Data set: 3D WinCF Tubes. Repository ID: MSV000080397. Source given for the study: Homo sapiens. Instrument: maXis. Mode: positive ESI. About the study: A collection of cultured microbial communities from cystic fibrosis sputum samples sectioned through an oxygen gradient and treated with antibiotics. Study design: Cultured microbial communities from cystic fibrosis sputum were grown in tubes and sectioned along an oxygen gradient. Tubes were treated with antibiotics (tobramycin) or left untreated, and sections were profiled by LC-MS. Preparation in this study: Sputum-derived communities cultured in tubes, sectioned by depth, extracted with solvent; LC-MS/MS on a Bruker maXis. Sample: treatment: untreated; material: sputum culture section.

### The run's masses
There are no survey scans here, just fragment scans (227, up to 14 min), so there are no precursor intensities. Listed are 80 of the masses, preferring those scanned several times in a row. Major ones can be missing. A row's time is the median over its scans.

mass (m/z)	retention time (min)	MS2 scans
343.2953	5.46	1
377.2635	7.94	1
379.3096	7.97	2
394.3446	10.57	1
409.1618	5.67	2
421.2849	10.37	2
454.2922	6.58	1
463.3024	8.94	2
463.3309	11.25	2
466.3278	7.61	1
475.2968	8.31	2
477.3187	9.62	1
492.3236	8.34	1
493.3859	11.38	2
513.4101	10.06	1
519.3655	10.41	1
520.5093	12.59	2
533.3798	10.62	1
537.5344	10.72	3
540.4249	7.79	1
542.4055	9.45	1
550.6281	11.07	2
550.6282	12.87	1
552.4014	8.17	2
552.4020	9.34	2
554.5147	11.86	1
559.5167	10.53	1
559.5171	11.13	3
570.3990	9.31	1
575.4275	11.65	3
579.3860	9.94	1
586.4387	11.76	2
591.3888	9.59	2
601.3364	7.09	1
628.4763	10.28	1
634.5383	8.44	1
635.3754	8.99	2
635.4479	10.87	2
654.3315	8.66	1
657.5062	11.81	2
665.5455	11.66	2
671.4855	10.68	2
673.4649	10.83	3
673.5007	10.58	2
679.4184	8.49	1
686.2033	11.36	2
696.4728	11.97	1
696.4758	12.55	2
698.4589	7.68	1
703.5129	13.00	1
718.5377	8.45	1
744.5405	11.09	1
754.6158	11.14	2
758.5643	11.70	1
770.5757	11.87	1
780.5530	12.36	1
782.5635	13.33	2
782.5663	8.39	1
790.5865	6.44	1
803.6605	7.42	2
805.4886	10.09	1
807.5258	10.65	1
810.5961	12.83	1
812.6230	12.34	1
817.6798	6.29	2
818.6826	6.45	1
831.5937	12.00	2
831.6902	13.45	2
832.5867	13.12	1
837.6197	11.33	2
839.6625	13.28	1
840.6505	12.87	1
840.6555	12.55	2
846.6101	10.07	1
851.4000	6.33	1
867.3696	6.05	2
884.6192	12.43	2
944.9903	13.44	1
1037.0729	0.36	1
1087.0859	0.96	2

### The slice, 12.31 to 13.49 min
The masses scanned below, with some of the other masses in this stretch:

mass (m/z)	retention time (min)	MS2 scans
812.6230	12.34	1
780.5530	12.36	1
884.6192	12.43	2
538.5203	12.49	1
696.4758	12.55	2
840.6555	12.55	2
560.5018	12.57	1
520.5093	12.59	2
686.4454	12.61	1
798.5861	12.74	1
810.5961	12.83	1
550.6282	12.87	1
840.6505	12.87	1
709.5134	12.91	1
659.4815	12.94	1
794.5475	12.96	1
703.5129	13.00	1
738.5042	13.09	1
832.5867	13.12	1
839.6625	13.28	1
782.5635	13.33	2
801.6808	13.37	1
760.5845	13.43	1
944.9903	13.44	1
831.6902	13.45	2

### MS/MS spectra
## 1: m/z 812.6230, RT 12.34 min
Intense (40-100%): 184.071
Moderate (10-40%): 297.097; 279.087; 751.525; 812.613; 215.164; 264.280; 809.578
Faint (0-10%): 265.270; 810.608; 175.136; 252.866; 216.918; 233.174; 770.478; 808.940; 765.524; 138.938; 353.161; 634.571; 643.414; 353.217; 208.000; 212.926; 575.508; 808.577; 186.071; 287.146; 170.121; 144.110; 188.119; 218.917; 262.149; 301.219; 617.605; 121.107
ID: A weak lead: PC 38:3, C46H86NO8P, [M+H]+. A better scan would help confirm this. Estimated probability 0.66.
Assigned peaks:
215.164: C12H23O3+
233.174: C12H25O4+
617.605: C45H77+

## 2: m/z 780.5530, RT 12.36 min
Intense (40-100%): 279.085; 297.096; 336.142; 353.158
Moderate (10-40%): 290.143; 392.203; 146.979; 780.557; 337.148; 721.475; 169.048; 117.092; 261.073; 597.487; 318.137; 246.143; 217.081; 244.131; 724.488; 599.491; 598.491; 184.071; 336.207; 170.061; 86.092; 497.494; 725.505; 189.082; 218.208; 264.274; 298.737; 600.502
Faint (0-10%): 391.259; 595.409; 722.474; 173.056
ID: Ion formula probably C44H79NO8P+.

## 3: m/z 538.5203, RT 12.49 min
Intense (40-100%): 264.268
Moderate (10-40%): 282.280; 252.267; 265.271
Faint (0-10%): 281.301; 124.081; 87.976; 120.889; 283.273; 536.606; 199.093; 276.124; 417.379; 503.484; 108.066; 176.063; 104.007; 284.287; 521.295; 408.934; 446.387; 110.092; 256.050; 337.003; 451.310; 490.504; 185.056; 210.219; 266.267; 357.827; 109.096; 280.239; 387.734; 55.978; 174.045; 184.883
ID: Lipid: Cer 18:1;O2/16:0 (C34H67NO3, [M+H]+). Double-bond positions are not determined.
Assigned peaks:
108.066: C3H10NO3+
210.219: C14H28N+
252.267: C17H34N+
264.268: C18H34N+
282.280: C18H36NO+
503.484: C34H63O2+ (H2O + NH3 lost)

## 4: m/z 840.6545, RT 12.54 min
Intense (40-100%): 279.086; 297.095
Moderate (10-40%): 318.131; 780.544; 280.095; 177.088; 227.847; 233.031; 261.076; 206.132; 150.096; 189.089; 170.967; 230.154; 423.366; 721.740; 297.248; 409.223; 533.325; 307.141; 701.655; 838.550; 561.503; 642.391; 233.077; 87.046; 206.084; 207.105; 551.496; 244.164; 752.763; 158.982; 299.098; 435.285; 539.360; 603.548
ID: Ion formula probably C48H90NO10+. A better scan would help confirm this. Estimated probability 0.80.
Assigned peaks:
189.089: C12H13O2+
230.154: C15H20NO+
261.076: C14H13O5+
279.086: C14H15O6+
280.095: C17H14NO3+
297.095: C14H17O7+
318.131: C17H20NO5+
435.285: C29H39O3+
539.360: C30H51O8+
561.503: C33H69O6+

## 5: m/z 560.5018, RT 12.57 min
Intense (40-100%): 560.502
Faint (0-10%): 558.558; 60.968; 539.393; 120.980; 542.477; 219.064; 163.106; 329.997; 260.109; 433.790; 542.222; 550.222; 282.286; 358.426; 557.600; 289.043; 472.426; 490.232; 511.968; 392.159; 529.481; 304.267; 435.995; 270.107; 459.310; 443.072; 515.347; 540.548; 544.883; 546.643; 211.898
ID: The ion is C34H67NNaO3+. This ion alone may not settle the call.

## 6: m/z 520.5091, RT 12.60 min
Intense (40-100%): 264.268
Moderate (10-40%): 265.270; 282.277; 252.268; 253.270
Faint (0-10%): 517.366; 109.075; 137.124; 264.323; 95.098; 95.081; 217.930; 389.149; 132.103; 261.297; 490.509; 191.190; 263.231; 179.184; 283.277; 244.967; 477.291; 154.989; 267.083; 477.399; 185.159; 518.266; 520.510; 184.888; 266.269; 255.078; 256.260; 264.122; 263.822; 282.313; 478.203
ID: [M+H-H2O]+ of Cer 18:1;O2/16:0, C34H67NO3 (rule-based lipid annotation). Double-bond positions are not determined.
Assigned peaks:
252.268: C17H34N+
264.268: C18H34N+
282.277: C18H36NO+
520.510: C34H66NO2+ precursor

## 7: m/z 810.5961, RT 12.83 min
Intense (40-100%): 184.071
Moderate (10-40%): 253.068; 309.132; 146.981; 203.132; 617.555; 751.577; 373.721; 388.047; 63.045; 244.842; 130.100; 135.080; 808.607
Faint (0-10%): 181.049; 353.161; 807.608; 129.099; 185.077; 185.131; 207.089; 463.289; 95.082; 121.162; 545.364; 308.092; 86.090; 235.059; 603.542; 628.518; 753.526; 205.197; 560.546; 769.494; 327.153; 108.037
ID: Ion formula probably C46H85NO8P+.

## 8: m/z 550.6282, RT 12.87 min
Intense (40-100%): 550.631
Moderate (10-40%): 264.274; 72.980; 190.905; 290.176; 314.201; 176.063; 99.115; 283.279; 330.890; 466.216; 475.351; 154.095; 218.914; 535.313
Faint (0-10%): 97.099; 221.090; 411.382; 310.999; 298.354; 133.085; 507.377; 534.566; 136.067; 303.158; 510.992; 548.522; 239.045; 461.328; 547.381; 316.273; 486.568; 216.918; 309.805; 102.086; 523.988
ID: Ion formula probably C38H80N+.

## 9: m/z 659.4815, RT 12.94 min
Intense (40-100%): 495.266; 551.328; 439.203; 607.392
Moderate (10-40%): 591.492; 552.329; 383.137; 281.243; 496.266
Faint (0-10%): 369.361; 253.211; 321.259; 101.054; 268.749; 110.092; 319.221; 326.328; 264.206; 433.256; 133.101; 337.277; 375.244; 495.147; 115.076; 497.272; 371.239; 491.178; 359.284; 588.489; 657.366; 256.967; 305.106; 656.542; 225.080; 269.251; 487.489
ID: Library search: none. No formula scored well. Small ions: 133.101 C10H13+, 115.076 C6H11O2+.

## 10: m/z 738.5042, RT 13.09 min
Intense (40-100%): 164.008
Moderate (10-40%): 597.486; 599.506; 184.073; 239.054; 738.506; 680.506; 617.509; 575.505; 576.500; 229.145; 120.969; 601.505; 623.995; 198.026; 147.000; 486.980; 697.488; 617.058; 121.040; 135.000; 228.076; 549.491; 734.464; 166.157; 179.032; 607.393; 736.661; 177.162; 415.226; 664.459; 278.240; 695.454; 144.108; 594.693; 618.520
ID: Ion formula probably C39H74NNaO8P+. Estimated probability 0.57. Class: Glycerophospholipids.
Assigned peaks:
120.969: C2H2O4P+
164.008: C2H8NNaO4P+
166.157: C9H21NNa+
228.076: C8H16NNaO3P+
575.505: C37H67O4+
576.500: C36H66NO4+
617.509: C37H70NaO5+
618.520: C35H73NO5P+
695.454: C37H69NaO8P+ (C2H5N lost)
738.506: C39H74NNaO8P+ precursor

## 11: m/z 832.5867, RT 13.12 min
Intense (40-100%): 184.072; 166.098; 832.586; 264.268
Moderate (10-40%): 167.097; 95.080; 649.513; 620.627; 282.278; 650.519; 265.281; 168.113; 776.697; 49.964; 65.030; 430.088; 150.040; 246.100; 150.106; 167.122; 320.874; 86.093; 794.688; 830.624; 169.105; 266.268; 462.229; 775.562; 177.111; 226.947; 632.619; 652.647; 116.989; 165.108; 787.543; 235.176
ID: A weak lead: PC 40:6;O, C48H84NO9P, [M+H-H2O]+. Estimated probability 0.57.
Assigned peaks:
150.040: C4H8NO5+
264.268: C18H34N+
282.278: C18H36NO+
650.519: C39H73NO4P+
775.562: C46H80O7P+ (C2H3NO lost)
832.586: C48H83NO8P+ precursor

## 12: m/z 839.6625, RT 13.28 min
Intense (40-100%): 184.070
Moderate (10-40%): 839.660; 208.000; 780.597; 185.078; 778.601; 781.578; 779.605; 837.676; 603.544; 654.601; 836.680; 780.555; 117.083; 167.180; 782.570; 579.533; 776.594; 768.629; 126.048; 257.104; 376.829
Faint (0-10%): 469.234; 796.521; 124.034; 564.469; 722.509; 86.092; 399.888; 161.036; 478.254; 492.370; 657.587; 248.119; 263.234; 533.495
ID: Ion formula probably C48H92N2O7P+.

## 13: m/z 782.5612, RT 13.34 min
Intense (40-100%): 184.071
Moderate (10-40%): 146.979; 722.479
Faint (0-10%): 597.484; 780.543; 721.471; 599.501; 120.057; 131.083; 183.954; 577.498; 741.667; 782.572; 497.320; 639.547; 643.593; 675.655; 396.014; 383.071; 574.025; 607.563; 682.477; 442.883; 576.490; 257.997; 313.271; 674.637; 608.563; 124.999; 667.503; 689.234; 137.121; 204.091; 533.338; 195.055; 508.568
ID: Likely formula C44H80NO8P ([M+H]+, ion C44H81NO8P+). Estimated probability 0.83. Class: Glycerophospholipids. A better scan would help confirm this.
Assigned peaks:
124.999: C2H6O4P+
313.271: C19H37O3+
497.320: C24H50O8P+
599.501: C39H67O4+
607.563: C39H75O4+
639.547: C39H76O4P+
667.503: C39H72O6P+
682.477: C38H69NO7P+
782.572: C44H81NO8P+ precursor

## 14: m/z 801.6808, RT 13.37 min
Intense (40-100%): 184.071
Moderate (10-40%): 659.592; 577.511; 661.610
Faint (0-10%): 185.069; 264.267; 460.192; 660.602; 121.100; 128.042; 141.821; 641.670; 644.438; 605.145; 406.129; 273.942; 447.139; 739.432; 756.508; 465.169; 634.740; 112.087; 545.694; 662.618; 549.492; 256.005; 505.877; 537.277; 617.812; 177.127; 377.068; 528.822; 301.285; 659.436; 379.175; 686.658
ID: [M+H]+ of SM 41:1;O2, C46H93N2O6P (rule-based lipid annotation). Only the total of carbons and double bonds is known.
Assigned peaks:
121.100: C9H13+
177.127: C12H17O+
264.267: C18H34N+
301.285: C17H37N2O2+
660.602: C39H83NO4P+
662.618: C39H85NO4P+

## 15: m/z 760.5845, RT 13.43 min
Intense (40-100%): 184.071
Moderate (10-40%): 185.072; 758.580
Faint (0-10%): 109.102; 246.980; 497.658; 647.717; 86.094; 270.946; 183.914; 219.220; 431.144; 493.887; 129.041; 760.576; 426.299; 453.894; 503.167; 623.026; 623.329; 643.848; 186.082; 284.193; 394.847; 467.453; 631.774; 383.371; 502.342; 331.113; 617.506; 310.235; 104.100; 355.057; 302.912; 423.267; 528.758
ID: phosphatidylcholine; PC 34:1; C42H82NO8P; [M+H]+. Only the total of carbons and double bonds is known.
Assigned peaks:
109.102: C8H13+
426.299: C20H45NO6P+
760.576: C42H83NO8P+ precursor

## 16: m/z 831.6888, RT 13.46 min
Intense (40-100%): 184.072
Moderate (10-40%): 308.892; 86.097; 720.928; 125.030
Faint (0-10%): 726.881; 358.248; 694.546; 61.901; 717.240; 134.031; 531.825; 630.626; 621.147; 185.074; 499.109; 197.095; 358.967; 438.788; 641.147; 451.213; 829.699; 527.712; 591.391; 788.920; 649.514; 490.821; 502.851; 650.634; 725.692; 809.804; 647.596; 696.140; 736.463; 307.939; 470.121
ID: Ion formula probably C47H96N2O7P+. A better scan would help confirm this. Estimated probability 0.72.
Assigned peaks:
86.097: C5H12N+
197.095: C14H13O+
358.248: C19H37NO3P+
649.514: C36H74O7P+
725.692: C46H94O3P+

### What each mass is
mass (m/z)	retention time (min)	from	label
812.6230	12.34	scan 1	tentatively PC 38:3, C46H86NO8P [M+H]+
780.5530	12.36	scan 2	tentatively C44H79NO8P+
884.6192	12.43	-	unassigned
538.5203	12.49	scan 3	Cer 18:1;O2/16:0, C34H67NO3 [M+H]+
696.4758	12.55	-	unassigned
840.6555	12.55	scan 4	tentatively C48H90NO10+
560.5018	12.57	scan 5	probably C34H67NNaO3+
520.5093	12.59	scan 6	Cer 18:1;O2/16:0, C34H67NO3 [M+H-H2O]+
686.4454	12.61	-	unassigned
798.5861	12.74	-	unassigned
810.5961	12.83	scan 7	tentatively C46H85NO8P+
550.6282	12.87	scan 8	tentatively C38H80N+
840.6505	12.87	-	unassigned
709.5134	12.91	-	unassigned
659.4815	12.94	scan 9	unassigned
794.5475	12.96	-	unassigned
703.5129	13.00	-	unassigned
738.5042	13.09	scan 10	tentatively C39H74NNaO8P+
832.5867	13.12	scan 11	tentatively PC 40:6;O, C48H84NO9P [M+H-H2O]+
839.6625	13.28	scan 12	tentatively C48H92N2O7P+
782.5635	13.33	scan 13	probably C44H80NO8P [M+H]+
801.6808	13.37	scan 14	SM 41:1;O2, C46H93N2O6P [M+H]+
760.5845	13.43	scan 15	PC 34:1, C42H82NO8P [M+H]+
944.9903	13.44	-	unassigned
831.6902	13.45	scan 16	tentatively C47H96N2O7P+